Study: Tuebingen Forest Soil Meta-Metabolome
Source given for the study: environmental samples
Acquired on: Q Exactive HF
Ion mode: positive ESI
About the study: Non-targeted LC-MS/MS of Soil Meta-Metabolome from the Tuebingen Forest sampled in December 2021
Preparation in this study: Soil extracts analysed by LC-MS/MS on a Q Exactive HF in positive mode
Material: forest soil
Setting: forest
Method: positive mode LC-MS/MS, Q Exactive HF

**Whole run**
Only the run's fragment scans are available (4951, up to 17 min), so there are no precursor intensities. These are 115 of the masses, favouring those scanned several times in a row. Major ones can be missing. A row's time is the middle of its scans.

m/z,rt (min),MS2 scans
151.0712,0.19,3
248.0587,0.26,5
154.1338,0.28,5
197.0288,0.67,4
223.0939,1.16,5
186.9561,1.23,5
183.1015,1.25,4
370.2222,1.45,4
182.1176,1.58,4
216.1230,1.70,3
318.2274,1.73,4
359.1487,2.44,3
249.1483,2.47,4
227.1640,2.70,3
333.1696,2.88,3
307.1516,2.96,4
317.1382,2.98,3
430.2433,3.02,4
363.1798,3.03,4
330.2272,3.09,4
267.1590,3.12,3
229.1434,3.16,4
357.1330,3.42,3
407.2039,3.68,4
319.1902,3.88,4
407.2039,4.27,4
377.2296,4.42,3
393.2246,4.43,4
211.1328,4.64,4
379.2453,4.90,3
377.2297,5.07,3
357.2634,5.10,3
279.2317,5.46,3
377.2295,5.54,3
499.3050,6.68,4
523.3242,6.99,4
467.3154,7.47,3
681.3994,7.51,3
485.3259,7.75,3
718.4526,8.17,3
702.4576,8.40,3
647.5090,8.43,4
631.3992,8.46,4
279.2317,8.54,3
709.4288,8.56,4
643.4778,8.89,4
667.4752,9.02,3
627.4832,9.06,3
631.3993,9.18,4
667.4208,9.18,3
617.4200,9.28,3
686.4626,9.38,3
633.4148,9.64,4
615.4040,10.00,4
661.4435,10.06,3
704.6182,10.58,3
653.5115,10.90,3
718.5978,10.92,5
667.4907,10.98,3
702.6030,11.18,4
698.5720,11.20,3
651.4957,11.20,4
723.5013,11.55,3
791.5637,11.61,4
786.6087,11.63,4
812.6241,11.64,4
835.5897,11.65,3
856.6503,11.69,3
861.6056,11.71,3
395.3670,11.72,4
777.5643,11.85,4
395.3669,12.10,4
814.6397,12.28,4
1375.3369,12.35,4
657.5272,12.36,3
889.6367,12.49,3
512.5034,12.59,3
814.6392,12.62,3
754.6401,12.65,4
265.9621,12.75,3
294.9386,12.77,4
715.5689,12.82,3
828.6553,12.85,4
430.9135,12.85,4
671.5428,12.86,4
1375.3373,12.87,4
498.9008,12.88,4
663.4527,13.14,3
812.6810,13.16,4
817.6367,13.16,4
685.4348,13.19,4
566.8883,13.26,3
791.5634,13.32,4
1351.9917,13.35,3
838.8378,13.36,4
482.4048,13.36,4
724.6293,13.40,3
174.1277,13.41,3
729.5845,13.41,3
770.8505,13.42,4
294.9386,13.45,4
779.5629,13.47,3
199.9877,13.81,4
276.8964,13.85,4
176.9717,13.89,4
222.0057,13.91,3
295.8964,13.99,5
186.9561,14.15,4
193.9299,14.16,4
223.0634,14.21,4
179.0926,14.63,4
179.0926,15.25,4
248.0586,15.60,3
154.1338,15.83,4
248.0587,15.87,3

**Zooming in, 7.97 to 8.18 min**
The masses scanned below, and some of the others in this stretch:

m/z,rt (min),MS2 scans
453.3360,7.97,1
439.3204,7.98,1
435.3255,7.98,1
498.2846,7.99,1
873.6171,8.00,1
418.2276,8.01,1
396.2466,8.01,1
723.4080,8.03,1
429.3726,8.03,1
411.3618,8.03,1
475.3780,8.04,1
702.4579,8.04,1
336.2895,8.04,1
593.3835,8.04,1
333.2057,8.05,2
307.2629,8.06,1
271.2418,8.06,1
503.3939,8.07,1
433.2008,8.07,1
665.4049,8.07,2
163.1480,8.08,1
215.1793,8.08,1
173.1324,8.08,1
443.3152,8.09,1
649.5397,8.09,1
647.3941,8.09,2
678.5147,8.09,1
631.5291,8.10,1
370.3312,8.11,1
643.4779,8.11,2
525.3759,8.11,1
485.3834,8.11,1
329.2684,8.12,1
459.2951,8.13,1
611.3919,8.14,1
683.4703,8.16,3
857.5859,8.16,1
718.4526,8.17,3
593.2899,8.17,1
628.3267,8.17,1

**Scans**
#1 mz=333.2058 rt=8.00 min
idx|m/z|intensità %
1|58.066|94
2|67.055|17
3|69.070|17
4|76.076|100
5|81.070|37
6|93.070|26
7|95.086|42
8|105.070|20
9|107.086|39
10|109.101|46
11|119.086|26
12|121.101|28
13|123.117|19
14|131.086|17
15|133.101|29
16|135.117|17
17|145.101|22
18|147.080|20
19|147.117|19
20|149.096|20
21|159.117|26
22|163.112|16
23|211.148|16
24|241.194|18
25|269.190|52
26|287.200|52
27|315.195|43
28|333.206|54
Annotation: Ion C20H29O4+, likely [M+H]+ of C20H28O4; structure open.
Assigned peaks:
67.055 C5H7+
69.070 C5H9+
81.070 C6H9+
93.070 C7H9+
95.086 C7H11+
105.070 C8H9+
107.086 C8H11+
109.101 C8H13+
119.086 C9H11+
147.080 C10H11O+
163.112 C11H15O+
211.148 C16H19+
269.190 C19H25O+ loss of CH2O2 + H2O
287.200 C19H27O2+ loss of CH2O2
315.195 C20H27O3+ loss of H2O
333.206 precursor

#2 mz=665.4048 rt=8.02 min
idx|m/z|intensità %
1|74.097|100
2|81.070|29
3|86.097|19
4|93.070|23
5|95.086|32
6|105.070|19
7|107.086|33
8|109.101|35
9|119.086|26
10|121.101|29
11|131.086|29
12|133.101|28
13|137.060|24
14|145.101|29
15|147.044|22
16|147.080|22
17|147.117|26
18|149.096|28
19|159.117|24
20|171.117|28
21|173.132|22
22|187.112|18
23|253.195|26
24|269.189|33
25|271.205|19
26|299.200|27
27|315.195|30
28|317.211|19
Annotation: Fragments with one fitting formula: 137.060 C8H9O2+, 119.086 C9H11+, 109.101 C8H13+, 107.086 C8H11+, 105.070 C8H9+, 95.086 C7H11+, 93.070 C7H9+, 86.097 C5H12N+, 81.070 C6H9+. Often a marker: 86.097 (leucine or isoleucine immonium); isomers are possible. No formula scored well. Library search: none.

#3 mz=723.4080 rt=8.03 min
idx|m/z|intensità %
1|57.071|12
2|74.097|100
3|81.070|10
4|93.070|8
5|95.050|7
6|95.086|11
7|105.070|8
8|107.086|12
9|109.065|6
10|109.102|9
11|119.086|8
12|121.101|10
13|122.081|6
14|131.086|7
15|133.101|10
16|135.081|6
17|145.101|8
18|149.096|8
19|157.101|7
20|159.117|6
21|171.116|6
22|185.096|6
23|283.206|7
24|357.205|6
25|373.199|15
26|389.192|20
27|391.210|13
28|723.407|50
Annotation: Fragments with one fitting formula: 135.081 C9H11O+, 122.081 C4H12NO3+, 119.086 C9H11+, 109.102 C8H13+, 109.065 C7H9O+, 107.086 C8H11+, 105.070 C8H9+, 95.086 C7H11+, 95.050 C6H7O+, 93.070 C7H9+, 81.070 C6H9+, 74.097 C4H12N+. No formula scored well. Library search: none.

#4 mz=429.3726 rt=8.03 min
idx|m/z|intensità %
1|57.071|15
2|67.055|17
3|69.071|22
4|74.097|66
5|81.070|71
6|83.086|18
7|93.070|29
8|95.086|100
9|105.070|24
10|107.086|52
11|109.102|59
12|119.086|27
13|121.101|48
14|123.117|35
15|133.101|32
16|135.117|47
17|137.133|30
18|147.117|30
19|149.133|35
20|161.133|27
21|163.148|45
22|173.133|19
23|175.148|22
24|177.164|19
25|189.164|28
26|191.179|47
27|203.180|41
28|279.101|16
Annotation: Ion C29H49O2+, likely [M+H]+ of C29H48O2; structure open.
Assigned peaks:
57.071 C4H9+
67.055 C5H7+
69.071 C5H9+
81.070 C6H9+
83.086 C6H11+
93.070 C7H9+
95.086 C7H11+
105.070 C8H9+
107.086 C8H11+
109.102 C8H13+
119.086 C9H11+
137.133 C10H17+
149.133 C11H17+
161.133 C12H17+
163.148 C12H19+
175.148 C13H19+
177.164 C13H21+
189.164 C14H21+
191.179 C14H23+
203.180 C15H23+

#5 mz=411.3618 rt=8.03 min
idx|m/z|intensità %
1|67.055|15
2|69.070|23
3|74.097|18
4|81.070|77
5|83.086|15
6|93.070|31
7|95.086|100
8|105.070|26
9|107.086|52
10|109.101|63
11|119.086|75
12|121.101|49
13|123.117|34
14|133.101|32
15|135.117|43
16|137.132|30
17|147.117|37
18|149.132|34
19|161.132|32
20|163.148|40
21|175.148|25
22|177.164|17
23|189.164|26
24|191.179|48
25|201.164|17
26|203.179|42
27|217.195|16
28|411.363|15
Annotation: Composition C29H47O+; not identified further.
Assigned peaks:
67.055 C5H7+
69.070 C5H9+
81.070 C6H9+
83.086 C6H11+
93.070 C7H9+
95.086 C7H11+
105.070 C8H9+
107.086 C8H11+
109.101 C8H13+
119.086 C9H11+
137.132 C10H17+
149.132 C11H17+
161.132 C12H17+
163.148 C12H19+
175.148 C13H19+
177.164 C13H21+
189.164 C14H21+
191.179 C14H23+
201.164 C15H21+
203.179 C15H23+
217.195 C16H25+
411.363 precursor

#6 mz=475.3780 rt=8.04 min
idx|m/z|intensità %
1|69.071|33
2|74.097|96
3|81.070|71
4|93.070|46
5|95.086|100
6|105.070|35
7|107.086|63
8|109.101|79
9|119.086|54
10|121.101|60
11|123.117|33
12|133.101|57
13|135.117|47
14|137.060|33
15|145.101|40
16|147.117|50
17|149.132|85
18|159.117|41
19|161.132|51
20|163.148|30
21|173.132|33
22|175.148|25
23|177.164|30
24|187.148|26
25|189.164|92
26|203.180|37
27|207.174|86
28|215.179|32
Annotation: Best ion formula, uncertain: C30H51O4+. Likely class: Prenol lipids.
Assigned peaks:
69.071 C5H9+
81.070 C6H9+
93.070 C7H9+
95.086 C7H11+
105.070 C8H9+
107.086 C8H11+
109.101 C8H13+
119.086 C9H11+
137.060 C8H9O2+
149.132 C11H17+
161.132 C12H17+
163.148 C12H19+
175.148 C13H19+
177.164 C13H21+
187.148 C14H19+
189.164 C14H21+
203.180 C15H23+
207.174 C14H23O+
215.179 C16H23+

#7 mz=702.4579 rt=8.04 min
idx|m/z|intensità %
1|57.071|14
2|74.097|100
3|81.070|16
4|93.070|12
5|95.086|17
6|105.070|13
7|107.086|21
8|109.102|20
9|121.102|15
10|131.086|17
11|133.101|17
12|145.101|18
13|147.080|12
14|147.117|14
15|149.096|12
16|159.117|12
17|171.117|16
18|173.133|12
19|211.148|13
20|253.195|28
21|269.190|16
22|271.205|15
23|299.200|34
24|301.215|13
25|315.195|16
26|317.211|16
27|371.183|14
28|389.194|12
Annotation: Best ion formula, uncertain: C40H64NO9+.
Assigned peaks:
57.071 C4H9+
81.070 C6H9+
93.070 C7H9+
95.086 C7H11+
105.070 C8H9+
107.086 C8H11+
109.102 C8H13+
147.080 C10H11O+
211.148 C16H19+
253.195 C19H25+
269.190 C19H25O+
271.205 C19H27O+
299.200 C20H27O2+
315.195 C20H27O3+
317.211 C20H29O3+

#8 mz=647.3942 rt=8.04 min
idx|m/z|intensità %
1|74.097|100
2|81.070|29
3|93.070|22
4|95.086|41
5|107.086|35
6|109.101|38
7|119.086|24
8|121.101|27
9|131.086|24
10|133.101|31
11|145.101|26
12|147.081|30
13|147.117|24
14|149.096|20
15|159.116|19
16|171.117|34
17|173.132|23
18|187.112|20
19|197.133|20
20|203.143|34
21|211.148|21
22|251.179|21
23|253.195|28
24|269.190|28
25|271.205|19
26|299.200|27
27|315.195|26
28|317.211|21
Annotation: Fragments with one fitting formula: 119.086 C9H11+, 109.101 C8H13+, 107.086 C8H11+, 95.086 C7H11+, 93.070 C7H9+, 81.070 C6H9+, 74.097 C4H12N+. No formula scored well. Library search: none.

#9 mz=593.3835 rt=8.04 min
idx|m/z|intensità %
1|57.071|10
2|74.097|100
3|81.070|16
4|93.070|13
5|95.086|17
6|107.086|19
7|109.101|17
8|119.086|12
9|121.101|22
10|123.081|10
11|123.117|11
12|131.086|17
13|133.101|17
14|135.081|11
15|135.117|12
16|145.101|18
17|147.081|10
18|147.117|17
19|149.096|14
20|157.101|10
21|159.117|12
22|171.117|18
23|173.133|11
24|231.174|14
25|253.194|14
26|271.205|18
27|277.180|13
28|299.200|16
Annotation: Fragments with one fitting formula: 135.081 C9H11O+, 123.081 C8H11O+, 119.086 C9H11+, 109.101 C8H13+, 107.086 C8H11+, 95.086 C7H11+, 93.070 C7H9+, 81.070 C6H9+. No formula scored well. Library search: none.

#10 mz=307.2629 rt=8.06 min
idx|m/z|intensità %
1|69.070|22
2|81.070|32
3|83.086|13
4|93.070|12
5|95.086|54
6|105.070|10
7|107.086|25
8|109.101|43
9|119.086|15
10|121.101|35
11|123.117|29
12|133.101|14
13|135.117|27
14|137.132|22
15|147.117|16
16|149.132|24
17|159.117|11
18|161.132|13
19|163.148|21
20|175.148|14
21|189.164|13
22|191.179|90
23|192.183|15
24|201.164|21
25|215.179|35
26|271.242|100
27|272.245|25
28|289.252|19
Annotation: Ion C20H35O2+, likely [M+H]+ of C20H34O2; structure open.
Assigned peaks:
69.070 C5H9+
81.070 C6H9+
83.086 C6H11+
93.070 C7H9+
95.086 C7H11+
105.070 C8H9+
107.086 C8H11+
109.101 C8H13+
119.086 C9H11+
137.132 C10H17+
149.132 C11H17+
161.132 C12H17+
163.148 C12H19+
175.148 C13H19+
189.164 C14H21+
191.179 C14H23+
271.242 C20H31+ loss of 2 H2O
289.252 C20H33O+ loss of H2O

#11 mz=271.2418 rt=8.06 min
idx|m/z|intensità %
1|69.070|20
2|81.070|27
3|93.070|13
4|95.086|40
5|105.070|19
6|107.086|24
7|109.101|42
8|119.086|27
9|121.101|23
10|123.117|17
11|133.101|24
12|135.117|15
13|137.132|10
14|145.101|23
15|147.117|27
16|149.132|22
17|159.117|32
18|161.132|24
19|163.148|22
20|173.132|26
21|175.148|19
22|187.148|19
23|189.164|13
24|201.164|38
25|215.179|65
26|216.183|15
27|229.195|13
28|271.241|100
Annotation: Comes out with scan 10, and together they fit one molecule, C20H34O2, as [M+H]+ there and [M+H-2H2O]+ here. So this ion is probably C20H31+.
Assigned peaks:
69.070 C5H9+
81.070 C6H9+
93.070 C7H9+
95.086 C7H11+
105.070 C8H9+
107.086 C8H11+
109.101 C8H13+
119.086 C9H11+
137.132 C10H17+
149.132 C11H17+
161.132 C12H17+
163.148 C12H19+
175.148 C13H19+ loss of C7H12
187.148 C14H19+ loss of C6H12
189.164 C14H21+ loss of C6H10
201.164 C15H21+ loss of C5H10
215.179 C16H23+ loss of C4H8
229.195 C17H25+ loss of C3H6
271.241 precursor

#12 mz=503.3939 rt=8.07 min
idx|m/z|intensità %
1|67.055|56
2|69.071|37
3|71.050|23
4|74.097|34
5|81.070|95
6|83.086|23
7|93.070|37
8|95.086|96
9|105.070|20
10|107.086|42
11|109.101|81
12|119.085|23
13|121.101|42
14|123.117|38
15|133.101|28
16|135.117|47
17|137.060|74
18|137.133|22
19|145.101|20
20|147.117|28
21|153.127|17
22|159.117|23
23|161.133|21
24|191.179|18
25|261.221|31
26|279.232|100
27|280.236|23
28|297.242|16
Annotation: Fragments with one fitting formula: 161.133 C12H17+, 153.127 C10H17O+, 137.133 C10H17+, 137.060 C8H9O2+, 119.085 C9H11+, 109.101 C8H13+, 107.086 C8H11+, 105.070 C8H9+, 95.086 C7H11+, 93.070 C7H9+, 83.086 C6H11+, 81.070 C6H9+. No formula scored well. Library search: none.

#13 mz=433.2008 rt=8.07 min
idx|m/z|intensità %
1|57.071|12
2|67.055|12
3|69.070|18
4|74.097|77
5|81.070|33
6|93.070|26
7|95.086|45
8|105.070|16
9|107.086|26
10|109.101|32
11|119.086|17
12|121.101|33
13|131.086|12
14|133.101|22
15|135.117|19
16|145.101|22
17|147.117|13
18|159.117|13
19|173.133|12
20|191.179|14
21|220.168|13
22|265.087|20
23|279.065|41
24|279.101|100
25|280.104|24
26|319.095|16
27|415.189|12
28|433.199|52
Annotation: Best ion formula, uncertain: C27H29O5+.
Assigned peaks:
57.071 C4H9+
67.055 C5H7+
69.070 C5H9+
81.070 C6H9+
93.070 C7H9+
95.086 C7H11+
105.070 C8H9+
107.086 C8H11+
109.101 C8H13+
119.086 C9H11+
265.087 C17H13O3+
279.065 C17H11O4+
279.101 C18H15O3+
433.199 precursor

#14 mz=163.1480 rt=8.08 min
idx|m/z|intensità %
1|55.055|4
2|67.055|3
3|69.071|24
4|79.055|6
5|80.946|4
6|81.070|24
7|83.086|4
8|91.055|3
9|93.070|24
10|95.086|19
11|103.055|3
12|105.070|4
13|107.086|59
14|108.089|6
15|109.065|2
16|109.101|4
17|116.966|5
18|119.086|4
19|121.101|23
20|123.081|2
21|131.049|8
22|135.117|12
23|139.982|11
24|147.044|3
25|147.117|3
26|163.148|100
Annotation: Composition C12H19+; not identified further.
Assigned peaks:
55.055 C4H7+
67.055 C5H7+ loss of C7H12
69.071 C5H9+ loss of C7H10
79.055 C6H7+ loss of C6H12
81.070 C6H9+ loss of C6H10
83.086 C6H11+ loss of C6H8
91.055 C7H7+ loss of C5H12
93.070 C7H9+ loss of C5H10
95.086 C7H11+ loss of C5H8
105.070 C8H9+ loss of C4H10
107.086 C8H11+ loss of C4H8
109.101 C8H13+ loss of C4H6
119.086 C9H11+ loss of C3H8
163.148 precursor

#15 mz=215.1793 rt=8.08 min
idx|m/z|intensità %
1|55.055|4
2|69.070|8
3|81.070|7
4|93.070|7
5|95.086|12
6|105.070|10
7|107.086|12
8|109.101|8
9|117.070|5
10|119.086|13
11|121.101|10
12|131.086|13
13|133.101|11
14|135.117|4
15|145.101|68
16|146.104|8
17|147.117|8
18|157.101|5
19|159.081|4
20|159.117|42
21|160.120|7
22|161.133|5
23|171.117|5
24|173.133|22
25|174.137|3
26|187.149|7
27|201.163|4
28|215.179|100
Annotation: Composition C16H23+; not identified further.
Assigned peaks:
55.055 C4H7+
69.070 C5H9+
81.070 C6H9+
93.070 C7H9+
95.086 C7H11+
105.070 C8H9+
107.086 C8H11+
109.101 C8H13+
117.070 C9H9+ loss of C7H14
119.086 C9H11+ loss of C7H12
161.133 C12H17+ loss of C4H6
187.149 C14H19+ loss of C2H4
201.163 C15H21+ loss of CH2
215.179 precursor

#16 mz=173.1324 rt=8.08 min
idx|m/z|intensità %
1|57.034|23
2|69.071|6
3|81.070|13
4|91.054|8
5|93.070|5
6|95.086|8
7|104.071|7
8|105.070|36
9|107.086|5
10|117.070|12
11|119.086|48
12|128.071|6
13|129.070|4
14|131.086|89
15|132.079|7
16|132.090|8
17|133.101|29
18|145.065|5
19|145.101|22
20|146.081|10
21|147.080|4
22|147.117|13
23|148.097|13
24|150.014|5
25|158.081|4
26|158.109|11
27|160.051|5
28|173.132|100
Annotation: Composition C13H17+; not identified further.
Assigned peaks:
69.071 C5H9+
81.070 C6H9+ loss of C7H8
91.054 C7H7+ loss of C6H10
93.070 C7H9+ loss of C6H8
95.086 C7H11+ loss of C6H6
105.070 C8H9+ loss of C5H8
107.086 C8H11+ loss of C5H6
117.070 C9H9+ loss of C4H8
119.086 C9H11+ loss of C4H6
129.070 C10H9+ loss of C3H8
158.109 C12H14+•

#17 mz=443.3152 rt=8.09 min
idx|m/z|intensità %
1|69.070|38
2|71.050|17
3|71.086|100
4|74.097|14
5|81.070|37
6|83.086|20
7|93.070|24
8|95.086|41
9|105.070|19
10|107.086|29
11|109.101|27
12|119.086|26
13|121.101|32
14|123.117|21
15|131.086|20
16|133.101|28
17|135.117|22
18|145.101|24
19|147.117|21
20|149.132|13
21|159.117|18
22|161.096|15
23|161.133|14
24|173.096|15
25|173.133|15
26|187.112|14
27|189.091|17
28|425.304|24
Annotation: Composition C28H43O4+; not identified further.
Assigned peaks:
69.070 C5H9+
71.050 C4H7O+
71.086 C5H11+
81.070 C6H9+
83.086 C6H11+
93.070 C7H9+
95.086 C7H11+
105.070 C8H9+
107.086 C8H11+
109.101 C8H13+
119.086 C9H11+
149.132 C11H17+
161.096 C11H13O+
161.133 C12H17+
173.096 C12H13O+
187.112 C13H15O+
189.091 C12H13O2+

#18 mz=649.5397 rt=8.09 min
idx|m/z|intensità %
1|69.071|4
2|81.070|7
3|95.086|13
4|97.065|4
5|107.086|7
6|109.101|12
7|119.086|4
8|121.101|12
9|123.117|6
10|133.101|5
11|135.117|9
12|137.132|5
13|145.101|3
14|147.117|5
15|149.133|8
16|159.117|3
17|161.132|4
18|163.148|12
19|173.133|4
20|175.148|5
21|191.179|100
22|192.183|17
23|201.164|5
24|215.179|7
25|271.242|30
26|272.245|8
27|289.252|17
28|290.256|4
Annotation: Best ion formula, uncertain: C40H73O6+.
Assigned peaks:
81.070 C6H9+
95.086 C7H11+
107.086 C8H11+
109.101 C8H13+
137.132 C10H17+
149.133 C11H17+
161.132 C12H17+
163.148 C12H19+
175.148 C13H19+
191.179 C14H23+
201.164 C15H21+
215.179 C16H23+
271.242 C20H31+
289.252 C20H33O+
Structure candidates, most likely first:
CCCCCCC(O)CC=CCCCCCCCC(=O)OCCOCCOC(=O)CCCCCCCC=CCC(O)CCCCCC as [M+H-H2O]+ (10%)
CCCCCCCCC=CCCCCCCCC(=O)OC(C)(CCC1C(C)(O)CCC2C(C)(C)CCCC21C)C(O)COC(C)=O as [M+H]+ (in silico) (5%)
other (85%)

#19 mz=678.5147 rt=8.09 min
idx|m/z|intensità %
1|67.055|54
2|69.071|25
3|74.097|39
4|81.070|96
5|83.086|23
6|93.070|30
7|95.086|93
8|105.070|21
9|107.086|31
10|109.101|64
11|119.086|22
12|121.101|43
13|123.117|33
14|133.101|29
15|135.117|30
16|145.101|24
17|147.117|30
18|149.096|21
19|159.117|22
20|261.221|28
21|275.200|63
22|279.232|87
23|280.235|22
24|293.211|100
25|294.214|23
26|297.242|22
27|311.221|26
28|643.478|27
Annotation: Neutral losses: H2O + NH3 to 643.478. Formula candidates: C36H72NO10+ 0.77. Under C36H72NO10+: fragments: 643.478 C36H67O9+, 311.221 C18H31O4+, 297.242 C18H33O3+, 293.211 C18H29O3+, 279.232 C18H31O2+, 275.200 C18H27O2+, 261.221 C18H29O+, 119.086 C9H11+, 109.101 C8H13+, 107.086 C8H11+, 105.070 C8H9+, 95.086 C7H11+, 93.070 C7H9+, 83.086 C6H11+, 81.070 C6H9+, 69.071 C5H9+, 67.055 C5H7+. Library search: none.

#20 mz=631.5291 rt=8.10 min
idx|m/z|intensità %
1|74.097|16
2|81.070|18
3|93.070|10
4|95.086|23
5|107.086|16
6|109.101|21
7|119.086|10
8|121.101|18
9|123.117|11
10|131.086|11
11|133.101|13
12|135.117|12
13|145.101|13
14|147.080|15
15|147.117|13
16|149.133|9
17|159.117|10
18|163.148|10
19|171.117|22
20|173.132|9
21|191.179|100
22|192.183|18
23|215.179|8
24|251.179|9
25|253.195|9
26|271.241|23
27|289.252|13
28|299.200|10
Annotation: Fragments with one fitting formula: 163.148 C12H19+, 149.133 C11H17+, 147.080 C10H11O+, 119.086 C9H11+, 109.101 C8H13+, 107.086 C8H11+, 95.086 C7H11+, 93.070 C7H9+, 81.070 C6H9+. No formula scored well. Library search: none.

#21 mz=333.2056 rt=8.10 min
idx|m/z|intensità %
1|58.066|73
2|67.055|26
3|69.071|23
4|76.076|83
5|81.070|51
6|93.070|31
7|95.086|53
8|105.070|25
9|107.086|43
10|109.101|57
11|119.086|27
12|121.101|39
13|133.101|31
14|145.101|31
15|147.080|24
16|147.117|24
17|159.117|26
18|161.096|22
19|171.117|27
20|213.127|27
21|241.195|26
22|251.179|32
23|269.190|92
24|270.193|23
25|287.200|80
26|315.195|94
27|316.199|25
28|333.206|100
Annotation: Ion C20H29O4+, likely [M+H]+ of C20H28O4; structure open.
Assigned peaks:
67.055 C5H7+
69.071 C5H9+
81.070 C6H9+
93.070 C7H9+
95.086 C7H11+
105.070 C8H9+
107.086 C8H11+
109.101 C8H13+
119.086 C9H11+
147.080 C10H11O+
161.096 C11H13O+
213.127 C15H17O+
241.195 C18H25+ loss of C2H4O4
251.179 C19H23+
269.190 C19H25O+ loss of CH2O2 + H2O
287.200 C19H27O2+ loss of CH2O2
333.206 precursor

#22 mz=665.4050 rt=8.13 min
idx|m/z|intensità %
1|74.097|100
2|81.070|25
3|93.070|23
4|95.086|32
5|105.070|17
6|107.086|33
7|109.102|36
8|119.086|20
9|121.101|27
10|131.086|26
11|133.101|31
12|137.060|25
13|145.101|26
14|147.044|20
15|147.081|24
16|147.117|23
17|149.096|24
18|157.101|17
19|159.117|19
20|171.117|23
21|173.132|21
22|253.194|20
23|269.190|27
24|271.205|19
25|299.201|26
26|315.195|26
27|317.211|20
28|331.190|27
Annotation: Fragments with one fitting formula: 137.060 C8H9O2+, 119.086 C9H11+, 109.102 C8H13+, 107.086 C8H11+, 105.070 C8H9+, 95.086 C7H11+, 93.070 C7H9+, 81.070 C6H9+. No formula scored well. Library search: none.

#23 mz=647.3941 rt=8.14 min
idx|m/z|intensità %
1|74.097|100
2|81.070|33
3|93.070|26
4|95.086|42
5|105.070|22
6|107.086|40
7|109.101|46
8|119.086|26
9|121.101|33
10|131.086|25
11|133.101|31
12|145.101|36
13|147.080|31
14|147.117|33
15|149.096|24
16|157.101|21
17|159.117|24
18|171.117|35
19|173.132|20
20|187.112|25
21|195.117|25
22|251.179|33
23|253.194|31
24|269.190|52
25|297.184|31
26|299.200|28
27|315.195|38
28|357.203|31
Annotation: Fragments with one fitting formula: 147.080 C10H11O+, 119.086 C9H11+, 109.101 C8H13+, 107.086 C8H11+, 105.070 C8H9+, 95.086 C7H11+, 93.070 C7H9+, 81.070 C6H9+, 74.097 C4H12N+. No formula scored well. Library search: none.

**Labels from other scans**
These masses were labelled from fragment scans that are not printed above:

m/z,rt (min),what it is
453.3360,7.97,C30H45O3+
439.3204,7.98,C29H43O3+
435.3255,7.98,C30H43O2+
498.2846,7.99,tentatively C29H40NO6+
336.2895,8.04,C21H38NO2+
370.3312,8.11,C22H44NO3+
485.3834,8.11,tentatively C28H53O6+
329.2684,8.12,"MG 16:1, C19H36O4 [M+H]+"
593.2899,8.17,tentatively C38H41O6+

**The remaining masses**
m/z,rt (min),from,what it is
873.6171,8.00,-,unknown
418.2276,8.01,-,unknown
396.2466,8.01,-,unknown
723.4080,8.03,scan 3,unknown
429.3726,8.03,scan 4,probably C29H48O2 [M+H]+
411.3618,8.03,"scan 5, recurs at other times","C29H47O+ (perhaps background, or a peak's tail)"
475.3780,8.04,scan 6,tentatively C30H51O4+
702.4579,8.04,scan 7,tentatively C40H64NO9+
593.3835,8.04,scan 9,unknown
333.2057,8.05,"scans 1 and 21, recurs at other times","probably C20H28O4 [M+H]+ (perhaps background, or a peak's tail)"
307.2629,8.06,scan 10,probably C20H34O2 [M+H]+
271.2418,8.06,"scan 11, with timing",probably [M+H-2H2O]+ of the molecule that gives 307.2629 (C20H34O2)
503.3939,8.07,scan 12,unknown
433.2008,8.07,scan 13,tentatively C27H29O5+
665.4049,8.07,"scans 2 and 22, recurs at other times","unknown (perhaps background, or a peak's tail)"
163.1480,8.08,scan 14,C12H19+
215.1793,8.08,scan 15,C16H23+
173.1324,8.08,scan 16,C13H17+
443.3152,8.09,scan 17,C28H43O4+
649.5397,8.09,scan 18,tentatively C40H73O6+
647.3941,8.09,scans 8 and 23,unknown
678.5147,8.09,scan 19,unknown
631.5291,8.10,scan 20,unknown
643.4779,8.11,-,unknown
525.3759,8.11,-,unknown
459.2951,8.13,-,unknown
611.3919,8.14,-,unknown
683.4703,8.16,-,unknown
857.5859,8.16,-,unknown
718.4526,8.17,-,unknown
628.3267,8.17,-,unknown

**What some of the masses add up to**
- At 8.06 min, 2 masses probably come from one molecule, C20H34O2: 307.2629 [M+H]+ and 271.2418 [M+H-2H2O]+.